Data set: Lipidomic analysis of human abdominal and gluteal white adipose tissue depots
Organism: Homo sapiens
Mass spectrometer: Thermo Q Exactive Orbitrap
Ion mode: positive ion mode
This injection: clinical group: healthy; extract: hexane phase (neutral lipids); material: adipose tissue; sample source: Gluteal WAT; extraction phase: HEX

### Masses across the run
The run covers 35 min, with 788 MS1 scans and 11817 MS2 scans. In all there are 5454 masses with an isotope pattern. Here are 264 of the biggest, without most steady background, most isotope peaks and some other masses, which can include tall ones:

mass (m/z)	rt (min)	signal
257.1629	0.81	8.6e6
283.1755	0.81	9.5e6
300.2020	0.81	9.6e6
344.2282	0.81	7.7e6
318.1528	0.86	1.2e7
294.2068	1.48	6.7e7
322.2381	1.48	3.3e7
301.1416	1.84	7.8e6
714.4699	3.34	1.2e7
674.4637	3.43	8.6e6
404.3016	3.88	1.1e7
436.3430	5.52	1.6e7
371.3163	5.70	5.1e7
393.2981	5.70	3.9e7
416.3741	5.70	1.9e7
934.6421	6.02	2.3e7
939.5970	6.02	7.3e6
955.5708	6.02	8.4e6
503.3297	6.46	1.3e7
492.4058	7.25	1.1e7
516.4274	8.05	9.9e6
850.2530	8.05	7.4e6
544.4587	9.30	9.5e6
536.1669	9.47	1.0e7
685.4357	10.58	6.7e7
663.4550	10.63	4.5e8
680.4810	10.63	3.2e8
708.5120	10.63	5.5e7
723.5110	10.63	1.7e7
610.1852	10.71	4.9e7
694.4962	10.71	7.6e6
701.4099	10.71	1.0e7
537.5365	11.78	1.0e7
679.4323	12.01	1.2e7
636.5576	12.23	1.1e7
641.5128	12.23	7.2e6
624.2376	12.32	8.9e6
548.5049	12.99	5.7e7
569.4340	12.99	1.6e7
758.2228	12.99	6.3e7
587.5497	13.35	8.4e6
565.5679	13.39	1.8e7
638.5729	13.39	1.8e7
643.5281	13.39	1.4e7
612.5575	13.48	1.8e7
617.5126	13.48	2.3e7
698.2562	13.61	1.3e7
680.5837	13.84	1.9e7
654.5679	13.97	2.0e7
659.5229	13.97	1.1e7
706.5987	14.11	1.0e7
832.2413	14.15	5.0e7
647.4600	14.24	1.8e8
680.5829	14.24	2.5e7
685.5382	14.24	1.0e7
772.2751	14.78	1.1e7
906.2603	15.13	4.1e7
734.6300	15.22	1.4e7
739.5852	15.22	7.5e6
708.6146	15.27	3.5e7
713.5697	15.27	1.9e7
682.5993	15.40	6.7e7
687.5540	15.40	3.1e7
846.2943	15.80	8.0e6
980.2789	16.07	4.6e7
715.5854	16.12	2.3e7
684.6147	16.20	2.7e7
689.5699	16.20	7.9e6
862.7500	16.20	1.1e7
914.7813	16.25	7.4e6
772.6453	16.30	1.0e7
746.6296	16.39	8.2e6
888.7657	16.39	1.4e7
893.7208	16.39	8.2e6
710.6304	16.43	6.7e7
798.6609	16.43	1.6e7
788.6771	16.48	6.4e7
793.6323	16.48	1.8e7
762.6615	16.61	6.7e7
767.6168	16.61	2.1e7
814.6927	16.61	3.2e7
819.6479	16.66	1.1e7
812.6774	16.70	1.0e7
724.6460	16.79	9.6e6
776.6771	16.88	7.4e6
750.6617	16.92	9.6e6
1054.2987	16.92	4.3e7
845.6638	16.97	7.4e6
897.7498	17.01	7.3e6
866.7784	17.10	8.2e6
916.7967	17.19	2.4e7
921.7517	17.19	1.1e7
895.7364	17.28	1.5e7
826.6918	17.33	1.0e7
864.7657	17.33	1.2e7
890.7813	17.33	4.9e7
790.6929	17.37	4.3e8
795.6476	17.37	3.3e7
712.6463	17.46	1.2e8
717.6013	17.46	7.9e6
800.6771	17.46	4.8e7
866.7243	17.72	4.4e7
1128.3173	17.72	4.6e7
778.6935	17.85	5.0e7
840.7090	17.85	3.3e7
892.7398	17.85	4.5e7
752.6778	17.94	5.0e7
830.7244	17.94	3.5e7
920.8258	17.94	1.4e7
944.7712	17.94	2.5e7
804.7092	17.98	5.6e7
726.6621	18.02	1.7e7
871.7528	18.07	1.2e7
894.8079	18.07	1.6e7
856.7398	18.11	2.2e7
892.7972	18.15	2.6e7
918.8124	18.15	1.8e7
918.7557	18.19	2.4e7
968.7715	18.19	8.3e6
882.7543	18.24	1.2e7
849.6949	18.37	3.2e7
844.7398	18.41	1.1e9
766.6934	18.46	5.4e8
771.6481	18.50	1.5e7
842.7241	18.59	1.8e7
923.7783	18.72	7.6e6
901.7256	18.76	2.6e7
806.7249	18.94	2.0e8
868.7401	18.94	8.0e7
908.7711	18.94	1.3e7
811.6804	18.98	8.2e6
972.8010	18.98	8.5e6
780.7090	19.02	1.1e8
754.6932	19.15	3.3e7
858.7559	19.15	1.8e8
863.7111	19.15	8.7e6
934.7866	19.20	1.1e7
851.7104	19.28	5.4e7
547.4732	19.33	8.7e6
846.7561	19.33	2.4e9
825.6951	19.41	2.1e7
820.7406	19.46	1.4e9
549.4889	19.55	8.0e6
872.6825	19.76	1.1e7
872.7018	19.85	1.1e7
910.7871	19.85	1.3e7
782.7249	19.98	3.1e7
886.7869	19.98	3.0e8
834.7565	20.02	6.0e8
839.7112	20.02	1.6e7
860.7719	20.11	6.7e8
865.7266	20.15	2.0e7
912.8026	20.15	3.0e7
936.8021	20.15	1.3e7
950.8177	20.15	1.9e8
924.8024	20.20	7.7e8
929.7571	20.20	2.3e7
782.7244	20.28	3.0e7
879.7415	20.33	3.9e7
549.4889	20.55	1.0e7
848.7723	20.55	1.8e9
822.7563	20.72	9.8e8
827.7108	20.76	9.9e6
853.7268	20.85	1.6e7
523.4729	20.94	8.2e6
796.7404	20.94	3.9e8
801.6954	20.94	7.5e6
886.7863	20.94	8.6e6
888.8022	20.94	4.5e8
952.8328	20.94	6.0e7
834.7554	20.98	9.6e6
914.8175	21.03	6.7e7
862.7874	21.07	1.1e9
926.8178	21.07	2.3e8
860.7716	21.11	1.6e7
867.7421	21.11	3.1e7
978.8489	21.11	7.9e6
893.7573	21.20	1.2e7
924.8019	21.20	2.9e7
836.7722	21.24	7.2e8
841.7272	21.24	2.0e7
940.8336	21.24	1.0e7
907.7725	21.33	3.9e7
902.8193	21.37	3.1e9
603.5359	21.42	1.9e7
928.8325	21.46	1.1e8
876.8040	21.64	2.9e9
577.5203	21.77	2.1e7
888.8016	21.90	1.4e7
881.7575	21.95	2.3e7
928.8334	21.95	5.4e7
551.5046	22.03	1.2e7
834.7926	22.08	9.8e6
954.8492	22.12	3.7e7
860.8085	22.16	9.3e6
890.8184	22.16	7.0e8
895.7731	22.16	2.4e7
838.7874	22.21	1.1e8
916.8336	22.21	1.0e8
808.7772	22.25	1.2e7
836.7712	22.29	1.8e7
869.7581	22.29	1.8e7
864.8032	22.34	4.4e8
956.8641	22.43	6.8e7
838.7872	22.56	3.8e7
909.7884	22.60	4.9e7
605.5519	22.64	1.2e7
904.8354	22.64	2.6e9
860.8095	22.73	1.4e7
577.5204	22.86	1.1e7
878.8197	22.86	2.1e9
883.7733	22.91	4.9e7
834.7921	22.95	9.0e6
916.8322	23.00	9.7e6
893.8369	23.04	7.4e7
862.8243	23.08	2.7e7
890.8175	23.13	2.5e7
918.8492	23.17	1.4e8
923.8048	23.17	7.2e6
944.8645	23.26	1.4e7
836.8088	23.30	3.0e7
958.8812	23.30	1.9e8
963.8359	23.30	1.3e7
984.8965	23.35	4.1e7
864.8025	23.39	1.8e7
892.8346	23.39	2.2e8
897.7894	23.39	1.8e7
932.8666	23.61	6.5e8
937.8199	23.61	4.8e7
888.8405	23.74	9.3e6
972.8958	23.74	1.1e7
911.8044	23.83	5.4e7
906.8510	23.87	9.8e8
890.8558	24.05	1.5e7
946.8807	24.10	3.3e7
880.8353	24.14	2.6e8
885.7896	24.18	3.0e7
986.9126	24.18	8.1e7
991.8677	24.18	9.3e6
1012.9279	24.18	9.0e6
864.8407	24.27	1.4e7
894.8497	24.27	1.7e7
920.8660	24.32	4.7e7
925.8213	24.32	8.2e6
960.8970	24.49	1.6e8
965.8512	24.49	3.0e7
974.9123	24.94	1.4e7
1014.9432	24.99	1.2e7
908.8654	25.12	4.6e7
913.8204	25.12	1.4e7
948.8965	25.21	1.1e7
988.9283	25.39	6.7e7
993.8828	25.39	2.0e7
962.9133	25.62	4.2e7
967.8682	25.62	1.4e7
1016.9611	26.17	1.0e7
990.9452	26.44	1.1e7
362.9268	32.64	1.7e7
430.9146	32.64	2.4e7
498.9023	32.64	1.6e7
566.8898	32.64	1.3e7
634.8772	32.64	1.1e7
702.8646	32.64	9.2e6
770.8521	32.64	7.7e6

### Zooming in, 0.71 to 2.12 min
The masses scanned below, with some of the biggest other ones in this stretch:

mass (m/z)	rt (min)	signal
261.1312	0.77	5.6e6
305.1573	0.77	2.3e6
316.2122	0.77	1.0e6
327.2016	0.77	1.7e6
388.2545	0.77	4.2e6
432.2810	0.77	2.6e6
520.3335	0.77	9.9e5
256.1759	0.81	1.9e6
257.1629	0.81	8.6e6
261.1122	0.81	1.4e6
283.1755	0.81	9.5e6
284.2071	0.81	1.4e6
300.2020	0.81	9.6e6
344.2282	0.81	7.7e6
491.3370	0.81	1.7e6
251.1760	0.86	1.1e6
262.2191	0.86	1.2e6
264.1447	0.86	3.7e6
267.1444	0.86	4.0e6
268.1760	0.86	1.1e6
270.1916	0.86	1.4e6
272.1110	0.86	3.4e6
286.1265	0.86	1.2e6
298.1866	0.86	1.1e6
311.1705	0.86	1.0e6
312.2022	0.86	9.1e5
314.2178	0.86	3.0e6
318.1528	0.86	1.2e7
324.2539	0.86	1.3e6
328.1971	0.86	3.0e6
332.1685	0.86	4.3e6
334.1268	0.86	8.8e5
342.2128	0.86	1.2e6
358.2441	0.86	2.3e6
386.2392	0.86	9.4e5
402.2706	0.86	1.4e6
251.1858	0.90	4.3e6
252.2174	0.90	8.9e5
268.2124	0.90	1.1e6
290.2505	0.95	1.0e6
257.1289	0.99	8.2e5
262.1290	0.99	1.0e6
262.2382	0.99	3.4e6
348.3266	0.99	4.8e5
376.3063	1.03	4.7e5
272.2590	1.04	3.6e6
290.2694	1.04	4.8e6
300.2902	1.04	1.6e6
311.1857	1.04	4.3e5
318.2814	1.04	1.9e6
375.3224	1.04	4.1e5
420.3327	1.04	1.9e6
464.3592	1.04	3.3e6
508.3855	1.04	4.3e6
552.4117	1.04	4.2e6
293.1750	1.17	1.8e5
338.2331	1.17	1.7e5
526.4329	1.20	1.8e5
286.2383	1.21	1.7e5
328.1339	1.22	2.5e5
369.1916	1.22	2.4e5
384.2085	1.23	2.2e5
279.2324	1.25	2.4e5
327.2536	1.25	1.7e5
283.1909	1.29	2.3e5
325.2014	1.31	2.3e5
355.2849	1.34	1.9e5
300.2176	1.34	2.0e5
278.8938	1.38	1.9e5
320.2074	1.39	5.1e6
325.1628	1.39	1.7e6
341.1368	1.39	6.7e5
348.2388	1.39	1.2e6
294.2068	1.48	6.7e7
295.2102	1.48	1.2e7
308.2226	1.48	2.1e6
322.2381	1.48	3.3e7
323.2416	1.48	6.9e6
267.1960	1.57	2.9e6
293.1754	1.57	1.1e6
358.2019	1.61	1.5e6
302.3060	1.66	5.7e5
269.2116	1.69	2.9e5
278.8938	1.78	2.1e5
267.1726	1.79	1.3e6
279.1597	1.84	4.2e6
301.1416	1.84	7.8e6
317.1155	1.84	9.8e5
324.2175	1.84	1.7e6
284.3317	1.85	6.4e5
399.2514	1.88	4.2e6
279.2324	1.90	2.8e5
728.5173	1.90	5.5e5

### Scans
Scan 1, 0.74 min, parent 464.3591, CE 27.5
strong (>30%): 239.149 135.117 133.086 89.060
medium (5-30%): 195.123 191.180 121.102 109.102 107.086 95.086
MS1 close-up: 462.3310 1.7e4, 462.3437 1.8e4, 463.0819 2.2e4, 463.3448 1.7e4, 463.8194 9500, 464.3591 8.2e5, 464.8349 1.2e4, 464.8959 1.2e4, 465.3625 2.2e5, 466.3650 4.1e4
C24H50NO7+ fits the precursor's mass; [M+NH4]+ of C24H46O7. Structure not assigned.
Fragment ions: m/z 239.149 C10H23O6+; m/z 195.123 C8H19O5+; m/z 191.180 C14H23+; m/z 109.102 C8H13+; m/z 107.086 C8H11+; m/z 95.086 C7H11+

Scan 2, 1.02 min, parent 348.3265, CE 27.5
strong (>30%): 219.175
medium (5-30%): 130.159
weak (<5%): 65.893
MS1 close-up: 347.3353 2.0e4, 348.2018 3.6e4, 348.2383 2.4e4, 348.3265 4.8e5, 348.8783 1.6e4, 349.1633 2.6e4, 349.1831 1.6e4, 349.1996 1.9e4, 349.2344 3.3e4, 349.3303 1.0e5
Composition C23H42NO+; not identified further. Estimated probability 0.99.
Fragment ions: m/z 219.175 C15H23O+; m/z 130.159 C8H20N+

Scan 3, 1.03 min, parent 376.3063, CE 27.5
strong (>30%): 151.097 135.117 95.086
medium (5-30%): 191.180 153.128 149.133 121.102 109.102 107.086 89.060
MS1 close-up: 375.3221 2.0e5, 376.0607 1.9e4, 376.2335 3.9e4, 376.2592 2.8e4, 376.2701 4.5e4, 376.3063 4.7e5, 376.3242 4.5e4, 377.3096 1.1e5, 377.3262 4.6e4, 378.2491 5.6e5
C20H42NO5+; most likely C20H38O5 as [M+NH4]+. No structure assigned. Estimated probability 0.88.
Fragment ions: m/z 191.180 C14H23+; m/z 153.128 C10H17O+; m/z 151.097 C6H15O4+; m/z 109.102 C8H13+; m/z 107.086 C8H11+; m/z 95.086 C7H11+

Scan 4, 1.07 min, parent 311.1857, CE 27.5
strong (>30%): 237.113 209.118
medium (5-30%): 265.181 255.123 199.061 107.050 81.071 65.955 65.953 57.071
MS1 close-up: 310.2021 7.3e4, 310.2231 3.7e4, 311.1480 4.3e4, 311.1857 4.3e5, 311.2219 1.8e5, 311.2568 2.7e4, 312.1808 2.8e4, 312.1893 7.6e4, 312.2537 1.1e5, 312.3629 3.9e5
Tentative composition C17H27O5+. Estimated probability 0.87.
Fragment ions: m/z 265.181 C16H25O3+ (loss of CH2O2); m/z 255.123 C13H19O5+ (loss of C4H8); m/z 237.113 C13H17O4+ (loss of C4H10O); m/z 209.118 C12H17O3+; m/z 199.061 C9H11O5+; m/z 107.050 C7H7O+; m/z 81.071 C6H9+; m/z 57.071 C4H9+

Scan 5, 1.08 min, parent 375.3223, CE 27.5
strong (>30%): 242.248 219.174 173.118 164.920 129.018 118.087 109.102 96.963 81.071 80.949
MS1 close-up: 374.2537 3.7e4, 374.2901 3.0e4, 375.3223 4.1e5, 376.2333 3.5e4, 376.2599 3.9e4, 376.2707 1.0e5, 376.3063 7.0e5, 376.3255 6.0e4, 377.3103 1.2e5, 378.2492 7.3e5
Composition C20H43N2O4+; not identified further. This ion alone may not settle the call. Estimated probability 0.94.
Fragment ions: m/z 242.248 C15H32NO+; m/z 173.118 C9H17O3+; m/z 129.018 C5H5O4+; m/z 118.087 C5H12NO2+; m/z 109.102 C8H13+; m/z 81.071 C6H9+

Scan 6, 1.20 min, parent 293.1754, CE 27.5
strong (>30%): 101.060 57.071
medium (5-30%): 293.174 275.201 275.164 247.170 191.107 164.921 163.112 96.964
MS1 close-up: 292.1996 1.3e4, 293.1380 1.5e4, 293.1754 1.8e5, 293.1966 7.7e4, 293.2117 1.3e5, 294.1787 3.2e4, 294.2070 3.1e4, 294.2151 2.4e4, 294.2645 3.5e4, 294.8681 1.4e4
C17H25O4+; most likely C17H24O4 as [M+H]+. No structure assigned. Estimated probability 0.82. The spectrum may be mixed.
Fragment ions: m/z 293.174 C17H25O4+ precursor; m/z 247.170 C16H23O2+ (loss of CH2O2); m/z 191.107 C12H15O2+; m/z 163.112 C11H15O+; m/z 101.060 C5H9O2+; m/z 57.071 C4H9+

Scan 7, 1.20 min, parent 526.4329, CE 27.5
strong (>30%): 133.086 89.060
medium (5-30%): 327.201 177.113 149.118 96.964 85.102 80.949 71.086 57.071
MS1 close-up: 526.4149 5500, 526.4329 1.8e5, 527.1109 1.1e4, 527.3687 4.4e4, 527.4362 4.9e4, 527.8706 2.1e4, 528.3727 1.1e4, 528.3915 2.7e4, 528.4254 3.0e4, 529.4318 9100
[M+NH4]+ of C27H56O8; a weak lead is CCCCCCCCCCCCCOCCOCCOCCOCCOCCOCCOCCO or something close to it. Estimated probability 0.69. Likely class: Organooxygen compounds.
Fragment ions: m/z 85.102 C6H13+; m/z 71.086 C5H11+; m/z 57.071 C4H9+

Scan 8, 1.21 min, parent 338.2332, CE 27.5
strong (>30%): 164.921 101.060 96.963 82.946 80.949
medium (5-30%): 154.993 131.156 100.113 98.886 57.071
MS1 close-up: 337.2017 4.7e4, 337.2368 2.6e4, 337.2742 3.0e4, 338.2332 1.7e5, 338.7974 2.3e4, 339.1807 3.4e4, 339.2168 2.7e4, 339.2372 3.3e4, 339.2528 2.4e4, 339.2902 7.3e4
Composition C19H32NO4+; not identified further. This ion alone may not settle the call. Some main peaks are unassigned, so the spectrum may be mixed.

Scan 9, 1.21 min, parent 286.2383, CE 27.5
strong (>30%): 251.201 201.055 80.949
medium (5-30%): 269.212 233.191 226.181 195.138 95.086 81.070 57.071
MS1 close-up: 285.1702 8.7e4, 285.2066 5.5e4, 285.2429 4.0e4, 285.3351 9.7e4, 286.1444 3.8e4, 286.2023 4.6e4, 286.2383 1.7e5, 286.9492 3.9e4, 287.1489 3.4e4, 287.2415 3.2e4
C16H32NO3+; most likely C16H28O3 as [M+NH4]+. No structure assigned. Estimated probability 0.85. The spectrum may be mixed.
Fragment ions: m/z 269.212 C16H29O3+ (loss of NH3); m/z 251.201 C16H27O2+ (loss of H2O + NH3); m/z 233.191 C16H25O+ (loss of 2 H2O + NH3); m/z 226.181 C13H24NO2+ (loss of C3H8O); m/z 95.086 C7H11+; m/z 81.070 C6H9+; m/z 57.071 C4H9+

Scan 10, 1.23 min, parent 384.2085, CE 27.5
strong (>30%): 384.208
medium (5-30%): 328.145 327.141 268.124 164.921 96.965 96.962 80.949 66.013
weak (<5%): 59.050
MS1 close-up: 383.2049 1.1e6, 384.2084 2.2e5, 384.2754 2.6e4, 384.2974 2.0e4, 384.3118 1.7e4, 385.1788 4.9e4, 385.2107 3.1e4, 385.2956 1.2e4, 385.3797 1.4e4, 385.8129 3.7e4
Composition C18H32NaO7+; not identified further. The selected precursor is its M+1 isotope peak.

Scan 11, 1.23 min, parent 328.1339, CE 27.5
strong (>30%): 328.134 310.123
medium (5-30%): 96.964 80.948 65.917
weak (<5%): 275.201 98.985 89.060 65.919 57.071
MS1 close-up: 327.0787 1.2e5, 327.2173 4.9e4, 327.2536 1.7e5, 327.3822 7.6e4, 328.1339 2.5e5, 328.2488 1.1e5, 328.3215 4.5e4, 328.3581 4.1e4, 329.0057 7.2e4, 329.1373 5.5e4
Tentative formulas, best first: C22H18NO2+, score 0.89. If right, neutral C22H17NO2, [M+H]+. If C22H18NO2+: peaks explained: 310.123 C22H16NO+, 57.071 C4H9+. The spectrum may be mixed.

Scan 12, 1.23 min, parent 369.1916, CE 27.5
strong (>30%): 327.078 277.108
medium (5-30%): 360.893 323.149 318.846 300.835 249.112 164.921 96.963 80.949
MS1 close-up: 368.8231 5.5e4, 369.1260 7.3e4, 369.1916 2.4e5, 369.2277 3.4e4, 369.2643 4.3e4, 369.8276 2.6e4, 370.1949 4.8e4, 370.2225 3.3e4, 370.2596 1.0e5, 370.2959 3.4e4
C19H29O7+; most likely C19H28O7 as [M+H]+. No structure assigned. Some main peaks are unassigned, so the spectrum may be mixed. The spectrum may be mixed.

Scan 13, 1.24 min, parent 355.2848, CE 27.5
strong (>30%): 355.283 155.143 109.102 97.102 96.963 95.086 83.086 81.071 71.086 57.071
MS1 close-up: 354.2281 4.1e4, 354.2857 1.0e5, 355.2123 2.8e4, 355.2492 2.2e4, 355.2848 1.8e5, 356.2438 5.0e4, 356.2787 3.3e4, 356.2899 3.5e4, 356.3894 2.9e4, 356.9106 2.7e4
Tentative formulas, best first: C21H39O4+, score 0.90. If right, neutral C21H38O4, [M+H]+. If C21H39O4+: fragment formulas: 155.143 C10H19O+, 109.102 C8H13+, 97.102 C7H13+, 95.086 C7H11+, 83.086 C6H11+, 81.071 C6H9+, 71.086 C5H11+, 57.071 C4H9+.

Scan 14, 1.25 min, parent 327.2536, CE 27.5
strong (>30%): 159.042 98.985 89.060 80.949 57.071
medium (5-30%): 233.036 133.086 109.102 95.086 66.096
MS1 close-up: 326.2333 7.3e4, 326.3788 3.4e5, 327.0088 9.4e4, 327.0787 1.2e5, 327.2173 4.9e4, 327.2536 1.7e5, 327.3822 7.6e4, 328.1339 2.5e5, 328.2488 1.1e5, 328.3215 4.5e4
Tentative composition C19H35O4+. This scan alone may not settle the call. The spectrum may be mixed.

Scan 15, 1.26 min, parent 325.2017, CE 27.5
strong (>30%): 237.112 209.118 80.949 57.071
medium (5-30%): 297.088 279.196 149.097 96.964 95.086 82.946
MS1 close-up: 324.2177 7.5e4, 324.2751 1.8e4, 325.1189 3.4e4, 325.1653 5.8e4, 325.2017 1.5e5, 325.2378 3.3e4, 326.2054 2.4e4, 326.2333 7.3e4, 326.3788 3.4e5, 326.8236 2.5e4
Tentative composition C18H29O5+. This scan alone may not settle the call. Estimated probability 0.79. The spectrum may be mixed.
Fragment ions: m/z 279.196 C17H27O3+ (loss of CH2O2); m/z 237.112 C13H17O4+ (loss of C5H12O); m/z 209.118 C12H17O3+; m/z 149.097 C10H13O+; m/z 95.086 C7H11+; m/z 57.071 C4H9+
Chance of each structure for C18H28O5 [M+H]+: Hymeglusin, CC(=CC(=O)O)C=C(C)CC(C)CCCCC1OC(=O)C1CO 0.11; none of these 0.89

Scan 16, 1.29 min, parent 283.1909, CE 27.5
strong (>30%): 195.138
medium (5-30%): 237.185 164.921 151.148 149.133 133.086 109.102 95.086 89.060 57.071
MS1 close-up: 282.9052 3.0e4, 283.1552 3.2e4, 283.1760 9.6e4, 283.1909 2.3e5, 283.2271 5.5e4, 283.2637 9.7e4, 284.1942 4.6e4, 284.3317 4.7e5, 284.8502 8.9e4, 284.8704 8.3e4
C16H27O4+; most likely C16H26O4 as [M+H]+. No structure assigned. Estimated probability 0.87. The spectrum may be mixed.
Fragment ions: m/z 237.185 C15H25O2+ (loss of CH2O2); m/z 195.138 C12H19O2+ (loss of C4H8O2); m/z 151.148 C11H19+; m/z 109.102 C8H13+; m/z 95.086 C7H11+; m/z 57.071 C4H9+

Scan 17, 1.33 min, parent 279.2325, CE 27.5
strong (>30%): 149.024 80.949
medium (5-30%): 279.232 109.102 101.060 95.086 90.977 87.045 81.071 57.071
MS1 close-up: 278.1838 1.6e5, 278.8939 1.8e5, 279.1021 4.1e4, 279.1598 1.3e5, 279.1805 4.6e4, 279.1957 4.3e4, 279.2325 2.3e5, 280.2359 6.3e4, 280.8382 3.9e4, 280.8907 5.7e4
Composition C18H31O2+; not identified further. This scan alone may not settle the call. Some main peaks are unassigned, so the spectrum may be mixed. The spectrum may be mixed.

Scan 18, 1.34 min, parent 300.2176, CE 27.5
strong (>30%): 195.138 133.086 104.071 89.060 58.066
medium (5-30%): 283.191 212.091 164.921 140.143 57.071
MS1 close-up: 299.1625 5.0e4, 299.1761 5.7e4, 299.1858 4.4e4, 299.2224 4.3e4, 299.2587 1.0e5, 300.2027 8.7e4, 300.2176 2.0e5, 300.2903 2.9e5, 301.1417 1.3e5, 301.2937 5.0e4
Tentative composition C16H30NO4+. Estimated probability 0.89. The spectrum may be mixed.
Fragment ions: m/z 283.191 C16H27O4+ (loss of NH3); m/z 195.138 C12H19O2+; m/z 57.071 C4H9+

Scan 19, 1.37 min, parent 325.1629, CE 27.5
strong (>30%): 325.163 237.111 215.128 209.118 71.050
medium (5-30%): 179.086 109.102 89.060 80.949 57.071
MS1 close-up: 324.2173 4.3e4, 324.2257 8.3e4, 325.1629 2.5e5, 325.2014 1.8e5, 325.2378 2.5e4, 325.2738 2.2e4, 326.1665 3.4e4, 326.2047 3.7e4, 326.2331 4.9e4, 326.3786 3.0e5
Likely Tributyrin (C4:0), CCCC(=O)OCC(COC(=O)CCC)OC(=O)CCC (C15H26O6, [M+Na]+). Estimated probability 0.81. Likely class: Glycerolipids. The spectrum may be mixed.
Fragment ions: m/z 325.163 C15H26NaO6+ precursor; m/z 237.111 C11H18NaO4+ (loss of C4H8O2); m/z 215.128 C11H19O4+; m/z 209.118 C12H17O3+; m/z 109.102 C8H13+; m/z 89.060 C4H9O2+ from *OC(=O)CCC; m/z 71.050 C4H7O+ from *C(=O)CCC; m/z 57.071 C4H9+
Chance of each structure for C15H26O6 [M+Na]+: Tributyrin (C4:0), CCCC(=O)OCC(COC(=O)CCC)OC(=O)CCC 0.81; 1,1-di(butanoyloxy)propyl butanoate, CCCC(=O)OC(CC)(OC(=O)CCC)OC(=O)CCC 0.04; 2,3-bis(2-methylpropanoyloxy)propyl 2-methylpropanoate, CC(C)C(=O)OCC(COC(=O)C(C)C)OC(=O)C(C)C 0.03; none of these 0.12

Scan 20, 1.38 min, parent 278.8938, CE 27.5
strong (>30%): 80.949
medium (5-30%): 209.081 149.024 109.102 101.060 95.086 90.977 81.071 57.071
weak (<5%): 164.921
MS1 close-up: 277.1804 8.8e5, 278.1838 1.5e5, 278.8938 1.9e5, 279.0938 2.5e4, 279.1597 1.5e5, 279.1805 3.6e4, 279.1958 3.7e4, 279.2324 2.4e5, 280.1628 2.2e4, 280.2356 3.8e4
Small ions: 57.071 C4H9+. The spectrum may be mixed.

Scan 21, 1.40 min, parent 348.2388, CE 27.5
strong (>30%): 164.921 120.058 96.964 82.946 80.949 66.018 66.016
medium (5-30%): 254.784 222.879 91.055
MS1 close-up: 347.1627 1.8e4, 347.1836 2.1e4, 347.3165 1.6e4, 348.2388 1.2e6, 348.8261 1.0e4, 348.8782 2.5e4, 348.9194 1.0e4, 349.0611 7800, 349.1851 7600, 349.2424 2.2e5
Tentative composition C17H34NO6+. This spectrum alone may not be enough to confirm it. Some main peaks are unassigned, so the spectrum may be mixed.

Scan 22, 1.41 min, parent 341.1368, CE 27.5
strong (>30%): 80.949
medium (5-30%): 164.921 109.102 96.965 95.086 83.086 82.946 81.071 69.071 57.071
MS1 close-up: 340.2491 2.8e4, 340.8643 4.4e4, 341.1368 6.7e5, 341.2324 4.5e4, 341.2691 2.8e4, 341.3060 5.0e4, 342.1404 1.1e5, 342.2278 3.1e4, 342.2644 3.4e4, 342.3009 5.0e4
Elutes with scan 19, and together they fit one molecule, C15H26O6, as [M+Na]+ there and [M+K]+ here. That would make the ion C15H26KO6+.

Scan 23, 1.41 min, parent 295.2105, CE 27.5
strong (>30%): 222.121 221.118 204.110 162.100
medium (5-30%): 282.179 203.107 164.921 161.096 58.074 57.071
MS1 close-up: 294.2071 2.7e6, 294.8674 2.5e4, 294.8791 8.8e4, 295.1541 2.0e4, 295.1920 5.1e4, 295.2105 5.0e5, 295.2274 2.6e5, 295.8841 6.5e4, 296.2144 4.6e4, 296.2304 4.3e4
Composition C17H28NO3+; not identified further. The selected precursor is its M+1 isotope peak.

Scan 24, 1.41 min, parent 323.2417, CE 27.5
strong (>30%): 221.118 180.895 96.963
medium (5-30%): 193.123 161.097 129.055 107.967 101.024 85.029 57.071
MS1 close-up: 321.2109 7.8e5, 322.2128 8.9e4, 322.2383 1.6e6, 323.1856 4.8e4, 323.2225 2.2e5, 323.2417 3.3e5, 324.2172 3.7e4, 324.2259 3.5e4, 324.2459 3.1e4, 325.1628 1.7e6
Tentative composition C19H32NO3+. The selected precursor is its M+1 isotope peak. Estimated probability 0.55. The spectrum may be mixed.

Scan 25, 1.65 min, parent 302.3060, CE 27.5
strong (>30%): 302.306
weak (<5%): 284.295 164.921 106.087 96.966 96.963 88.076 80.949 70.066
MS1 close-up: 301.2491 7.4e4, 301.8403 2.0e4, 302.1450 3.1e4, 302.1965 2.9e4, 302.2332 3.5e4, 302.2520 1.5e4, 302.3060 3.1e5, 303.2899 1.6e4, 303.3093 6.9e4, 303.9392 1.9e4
Composition C18H40NO2+; not identified further. Estimated probability 1.00.
Fragment ions: m/z 302.306 C18H40NO2+ precursor; m/z 284.295 C18H38NO+ (loss of H2O)

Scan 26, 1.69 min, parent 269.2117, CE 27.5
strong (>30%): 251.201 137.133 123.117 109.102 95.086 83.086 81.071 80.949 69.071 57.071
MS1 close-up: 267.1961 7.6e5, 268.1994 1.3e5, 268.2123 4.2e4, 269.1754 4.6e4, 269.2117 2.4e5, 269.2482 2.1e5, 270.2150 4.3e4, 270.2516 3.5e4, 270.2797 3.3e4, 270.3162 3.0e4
Composition C16H29O3+; not identified further. Estimated probability 0.99.
Fragment ions: m/z 251.201 C16H27O2+ (loss of H2O); m/z 137.133 C10H17+; m/z 109.102 C8H13+; m/z 95.086 C7H11+; m/z 83.086 C6H11+; m/z 81.071 C6H9+; m/z 69.071 C5H9+; m/z 57.071 C4H9+

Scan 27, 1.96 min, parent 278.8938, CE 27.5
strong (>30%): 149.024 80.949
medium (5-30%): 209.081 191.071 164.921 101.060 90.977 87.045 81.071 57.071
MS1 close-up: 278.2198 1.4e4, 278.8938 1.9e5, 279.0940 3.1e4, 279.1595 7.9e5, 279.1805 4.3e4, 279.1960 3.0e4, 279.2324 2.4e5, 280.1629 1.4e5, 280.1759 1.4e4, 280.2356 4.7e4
Small ions: 57.071 C4H9+. The spectrum may be mixed.

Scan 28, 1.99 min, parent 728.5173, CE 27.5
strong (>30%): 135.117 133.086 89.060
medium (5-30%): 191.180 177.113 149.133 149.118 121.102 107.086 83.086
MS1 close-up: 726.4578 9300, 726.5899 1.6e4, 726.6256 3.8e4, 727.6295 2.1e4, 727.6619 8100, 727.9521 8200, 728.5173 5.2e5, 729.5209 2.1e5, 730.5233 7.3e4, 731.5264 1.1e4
Tentative composition C36H74NO13+. This spectrum alone may not be enough to confirm it. Estimated probability 0.81.
Fragment ions: m/z 191.180 C14H23+; m/z 177.113 C8H17O4+; m/z 133.086 C6H13O3+; m/z 107.086 C8H11+; m/z 89.060 C4H9O2+; m/z 83.086 C6H11+
Chance of each structure for C36H70O13 [M+NH4]+: CCCCCCCCCC(=O)OCCOCCOCCOCCOCCOCCOCCOCCOCCOCCOC(=O)CCCCC 0.12; CCCCC(CC)C(=O)OCCOCCOCCOCCOCCOCCOCCOCCOCCOCCOC(=O)C(CC)CCCC 0.08; CCCCCCCC(=O)OCCOCCOCCOCCOCCOCCOCCOCCOCCOCCOC(=O)C(CC)CCCC 0.04; none of these 0.76

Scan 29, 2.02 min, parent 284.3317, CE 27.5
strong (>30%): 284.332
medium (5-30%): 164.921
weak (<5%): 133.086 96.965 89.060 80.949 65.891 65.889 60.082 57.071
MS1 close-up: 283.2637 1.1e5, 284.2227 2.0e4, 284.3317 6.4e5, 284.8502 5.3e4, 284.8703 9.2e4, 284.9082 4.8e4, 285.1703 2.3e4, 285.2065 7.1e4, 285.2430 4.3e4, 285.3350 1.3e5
Tentative composition C19H42N+. This spectrum alone may not be enough to confirm it.

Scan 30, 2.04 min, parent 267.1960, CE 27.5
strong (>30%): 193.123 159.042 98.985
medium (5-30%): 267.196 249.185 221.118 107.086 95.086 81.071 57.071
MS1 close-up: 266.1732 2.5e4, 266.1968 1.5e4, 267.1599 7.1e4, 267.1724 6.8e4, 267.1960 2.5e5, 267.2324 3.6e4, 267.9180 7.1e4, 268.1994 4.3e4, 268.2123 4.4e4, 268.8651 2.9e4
Composition C16H27O3+; not identified further. Estimated probability 0.92.
Fragment ions: m/z 267.196 C16H27O3+ precursor; m/z 249.185 C16H25O2+ (loss of H2O); m/z 193.123 C12H17O2+ (loss of C4H10O); m/z 107.086 C8H11+; m/z 95.086 C7H11+; m/z 81.071 C6H9+; m/z 57.071 C4H9+
Chance of each structure for C16H26O3 [M+H]+: 3-[(E)-dodec-2-enyl]oxolane-2,5-dione, CCCCCCCCCC=CCC1CC(=O)OC1=O 0.11; none of these 0.89

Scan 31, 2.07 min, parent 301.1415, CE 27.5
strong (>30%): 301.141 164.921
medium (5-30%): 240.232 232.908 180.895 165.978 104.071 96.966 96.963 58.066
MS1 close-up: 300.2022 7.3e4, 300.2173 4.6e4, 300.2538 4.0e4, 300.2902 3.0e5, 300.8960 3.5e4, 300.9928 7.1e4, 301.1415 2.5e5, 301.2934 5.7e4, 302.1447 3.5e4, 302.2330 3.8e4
Composition C16H22NaO4+; not identified further. This ion alone may not settle the call. The spectrum may be mixed.

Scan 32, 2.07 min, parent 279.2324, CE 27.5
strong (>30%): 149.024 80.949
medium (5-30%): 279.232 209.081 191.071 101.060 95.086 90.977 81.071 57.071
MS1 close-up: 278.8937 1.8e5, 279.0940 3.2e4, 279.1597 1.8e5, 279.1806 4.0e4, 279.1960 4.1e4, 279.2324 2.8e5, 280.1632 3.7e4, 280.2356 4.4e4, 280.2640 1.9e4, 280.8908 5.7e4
Composition C18H31O2+; not identified further. This scan alone may not settle the call. Some main peaks are unassigned, so the spectrum may be mixed. The spectrum may be mixed.

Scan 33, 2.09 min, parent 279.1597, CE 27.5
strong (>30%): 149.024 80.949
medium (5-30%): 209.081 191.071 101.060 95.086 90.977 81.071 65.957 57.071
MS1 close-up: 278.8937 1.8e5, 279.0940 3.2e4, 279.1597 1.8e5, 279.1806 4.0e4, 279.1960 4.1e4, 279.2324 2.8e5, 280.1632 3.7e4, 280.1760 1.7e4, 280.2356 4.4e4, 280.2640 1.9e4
Appears at about the same time as scan 31, and together they fit one molecule, C16H22O4, as [M+Na]+ there and [M+H]+ here. So this ion is probably C16H23O4+.
Fragment ions: m/z 209.081 C11H13O4+ (loss of C5H10); m/z 191.071 C11H11O3+ (loss of C5H12O); m/z 149.024 C8H5O3+; m/z 101.060 C5H9O2+; m/z 95.086 C7H11+; m/z 81.071 C6H9+; m/z 57.071 C4H9+
Chance of each structure for C16H22O4 [M+H]+: Dibutyl phthalate, CCCCOC(=O)c1ccccc1C(=O)OCCCC 0.20; Dibutyl terephthalate, CCCCOC(=O)c1ccc(C(=O)OCCCC)cc1 0.12; Diisobutyl phthalate, CC(C)COC(=O)c1ccccc1C(=O)OCC(C)C 0.07; Di-tert-butyl phthalate, CC(C)(C)OC(=O)c1ccccc1C(=O)OC(C)(C)C 0.03; bis(2-methylpropyl) benzene-1,4-dicarboxylate, CC(C)COC(=O)c1ccc(C(=O)OCC(C)C)cc1 0.03; none of these 0.55

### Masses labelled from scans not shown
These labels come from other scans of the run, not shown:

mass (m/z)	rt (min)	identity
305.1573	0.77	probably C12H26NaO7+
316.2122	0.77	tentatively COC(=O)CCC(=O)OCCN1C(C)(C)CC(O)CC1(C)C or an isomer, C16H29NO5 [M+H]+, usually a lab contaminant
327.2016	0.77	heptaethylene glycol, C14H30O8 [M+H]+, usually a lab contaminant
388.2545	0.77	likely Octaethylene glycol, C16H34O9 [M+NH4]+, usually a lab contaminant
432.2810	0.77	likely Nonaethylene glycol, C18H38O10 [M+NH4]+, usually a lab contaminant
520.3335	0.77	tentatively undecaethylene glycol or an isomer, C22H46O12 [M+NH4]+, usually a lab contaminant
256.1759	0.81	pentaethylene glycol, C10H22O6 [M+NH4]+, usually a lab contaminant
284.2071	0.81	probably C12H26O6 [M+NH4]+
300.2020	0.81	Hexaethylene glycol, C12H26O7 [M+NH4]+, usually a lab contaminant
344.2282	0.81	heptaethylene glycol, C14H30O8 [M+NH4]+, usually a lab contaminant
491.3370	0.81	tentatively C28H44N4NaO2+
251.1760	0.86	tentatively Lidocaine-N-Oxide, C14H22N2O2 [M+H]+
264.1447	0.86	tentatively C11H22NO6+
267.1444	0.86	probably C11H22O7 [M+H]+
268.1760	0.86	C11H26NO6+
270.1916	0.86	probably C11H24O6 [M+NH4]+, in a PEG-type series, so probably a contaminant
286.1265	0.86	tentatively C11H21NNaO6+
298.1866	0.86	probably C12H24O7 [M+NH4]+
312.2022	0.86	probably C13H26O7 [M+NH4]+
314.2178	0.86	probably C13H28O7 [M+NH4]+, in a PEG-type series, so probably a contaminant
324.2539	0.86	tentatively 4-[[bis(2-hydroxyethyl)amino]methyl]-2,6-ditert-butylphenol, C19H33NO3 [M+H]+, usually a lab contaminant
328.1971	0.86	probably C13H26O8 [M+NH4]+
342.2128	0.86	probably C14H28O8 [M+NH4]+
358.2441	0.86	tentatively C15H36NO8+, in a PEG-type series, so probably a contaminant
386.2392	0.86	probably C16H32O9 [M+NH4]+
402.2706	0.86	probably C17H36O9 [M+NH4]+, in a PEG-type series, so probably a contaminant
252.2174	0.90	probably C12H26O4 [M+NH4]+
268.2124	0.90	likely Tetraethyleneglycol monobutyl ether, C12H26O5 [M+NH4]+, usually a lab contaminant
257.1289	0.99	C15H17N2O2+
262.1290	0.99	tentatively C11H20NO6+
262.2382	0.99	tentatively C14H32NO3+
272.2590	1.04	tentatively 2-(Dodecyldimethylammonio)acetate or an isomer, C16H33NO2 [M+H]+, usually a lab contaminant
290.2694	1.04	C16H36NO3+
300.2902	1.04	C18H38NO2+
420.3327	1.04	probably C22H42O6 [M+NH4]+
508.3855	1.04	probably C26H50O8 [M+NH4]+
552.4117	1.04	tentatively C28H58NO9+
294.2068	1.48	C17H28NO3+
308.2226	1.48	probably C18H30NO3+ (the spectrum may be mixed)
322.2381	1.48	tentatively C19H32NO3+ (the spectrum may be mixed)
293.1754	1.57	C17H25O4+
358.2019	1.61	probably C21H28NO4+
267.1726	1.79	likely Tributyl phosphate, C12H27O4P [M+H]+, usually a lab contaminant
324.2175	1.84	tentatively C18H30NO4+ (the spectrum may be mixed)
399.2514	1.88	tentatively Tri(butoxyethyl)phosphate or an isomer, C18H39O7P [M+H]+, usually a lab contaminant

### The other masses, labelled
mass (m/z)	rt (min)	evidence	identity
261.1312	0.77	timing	probably [M+Na]+ of the molecule that gives 256.1759 (pentaethylene glycol), usually a lab contaminant
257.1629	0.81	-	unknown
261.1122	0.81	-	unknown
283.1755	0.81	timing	probably [M+H]+ of the molecule that gives 300.2020 (Hexaethylene glycol), usually a lab contaminant
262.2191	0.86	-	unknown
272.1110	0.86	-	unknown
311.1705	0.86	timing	probably [M+H]+ of the molecule that gives 328.1971 (C13H26O8)
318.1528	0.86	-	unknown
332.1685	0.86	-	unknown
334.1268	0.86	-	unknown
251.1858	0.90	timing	probably [M+H]+ of the molecule that gives 268.2124 (likely Tetraethyleneglycol monobutyl ether), usually a lab contaminant
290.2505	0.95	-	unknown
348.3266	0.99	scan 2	C23H42NO+
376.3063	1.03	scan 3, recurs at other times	probably C20H38O5 [M+NH4]+ (perhaps background, or a peak's tail)
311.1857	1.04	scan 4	tentatively C17H27O5+
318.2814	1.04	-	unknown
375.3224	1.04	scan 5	probably C20H43N2O4+
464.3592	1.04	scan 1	probably C24H46O7 [M+NH4]+
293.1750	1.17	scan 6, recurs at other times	probably C17H24O4 [M+H]+ (the spectrum may be mixed) (perhaps background, or a peak's tail)
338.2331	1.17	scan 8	probably C19H32NO4+ (the spectrum may be mixed)
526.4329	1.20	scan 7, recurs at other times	tentatively CCCCCCCCCCCCCOCCOCCOCCOCCOCCOCCOCCO or an isomer, C27H56O8 [M+NH4]+, usually a lab contaminant (perhaps background, or a peak's tail)
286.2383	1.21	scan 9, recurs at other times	probably C16H28O3 [M+NH4]+ (the spectrum may be mixed) (perhaps background, or a peak's tail)
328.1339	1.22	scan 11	unknown
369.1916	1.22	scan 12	probably C19H28O7 [M+H]+ (the spectrum may be mixed)
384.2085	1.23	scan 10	perhaps an isotope peak of C18H32NaO7+
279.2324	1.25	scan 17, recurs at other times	probably C18H31O2+ (the spectrum may be mixed) (perhaps background, or a peak's tail)
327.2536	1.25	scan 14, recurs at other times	tentatively C19H35O4+ (the spectrum may be mixed) (perhaps background, or a peak's tail)
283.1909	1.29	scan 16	probably C16H26O4 [M+H]+ (the spectrum may be mixed)
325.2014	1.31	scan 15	tentatively C18H29O5+ (the spectrum may be mixed)
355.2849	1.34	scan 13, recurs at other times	unknown (perhaps background, or a peak's tail)
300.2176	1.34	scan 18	tentatively C16H30NO4+ (the spectrum may be mixed)
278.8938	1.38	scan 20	unknown
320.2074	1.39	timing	probably [M+NH4]+ of the molecule that gives 325.1628 (likely Tributyrin (C4:0))
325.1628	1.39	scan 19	likely Tributyrin (C4:0), C15H26O6 [M+Na]+ (the spectrum may be mixed)
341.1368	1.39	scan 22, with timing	probably [M+K]+ of the molecule that gives 325.1628 (likely Tributyrin (C4:0))
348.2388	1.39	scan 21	tentatively C17H34NO6+ (the spectrum may be mixed)
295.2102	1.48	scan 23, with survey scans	probably an isotope peak of 294.2068
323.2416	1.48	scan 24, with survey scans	probably an isotope peak of 322.2381
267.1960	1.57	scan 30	C16H27O3+
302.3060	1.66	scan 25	C18H40NO2+
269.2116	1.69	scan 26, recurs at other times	C16H29O3+ (perhaps background, or a peak's tail)
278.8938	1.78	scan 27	unknown
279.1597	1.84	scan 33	probably C16H22O4 [M+H]+ (the spectrum may be mixed)
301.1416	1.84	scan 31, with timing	probably [M+Na]+ of the molecule that gives 279.1597 (C16H22O4)
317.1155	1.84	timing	probably [M+K]+ of the molecule that gives 279.1597 (C16H22O4)
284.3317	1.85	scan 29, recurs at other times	tentatively C19H42N+ (perhaps background, or a peak's tail)
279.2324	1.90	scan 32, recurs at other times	probably C18H31O2+ (the spectrum may be mixed) (perhaps background, or a peak's tail)
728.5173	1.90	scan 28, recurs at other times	tentatively C36H74NO13+ (perhaps background, or a peak's tail)

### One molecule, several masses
- At 0.81 min, 2 masses probably come from one molecule, Hexaethylene glycol (C12H26O7), usually a lab contaminant: 300.2020 [M+NH4]+ and 283.1755 [M+H]+.
- At 0.81 min, 2 masses probably come from one molecule, pentaethylene glycol (C10H22O6), usually a lab contaminant: 256.1759 [M+NH4]+ and 261.1312 [M+Na]+.
- At 0.86 min, 2 masses probably come from one molecule, C13H26O8: 328.1971 [M+NH4]+ and 311.1705 [M+H]+.
- At 0.90 min, 2 masses probably come from one molecule, likely Tetraethyleneglycol monobutyl ether (C12H26O5), usually a lab contaminant: 268.2124 [M+NH4]+ and 251.1858 [M+H]+.
- At 1.39 min, 3 masses probably come from one molecule, likely Tributyrin (C4:0) (C15H26O6): 325.1628 [M+Na]+, 320.2074 [M+NH4]+ and 341.1368 [M+K]+.
- At 1.84 min, 3 masses probably come from one molecule, C16H22O4: 279.1597 [M+H]+, 301.1416 [M+Na]+ and 317.1155 [M+K]+.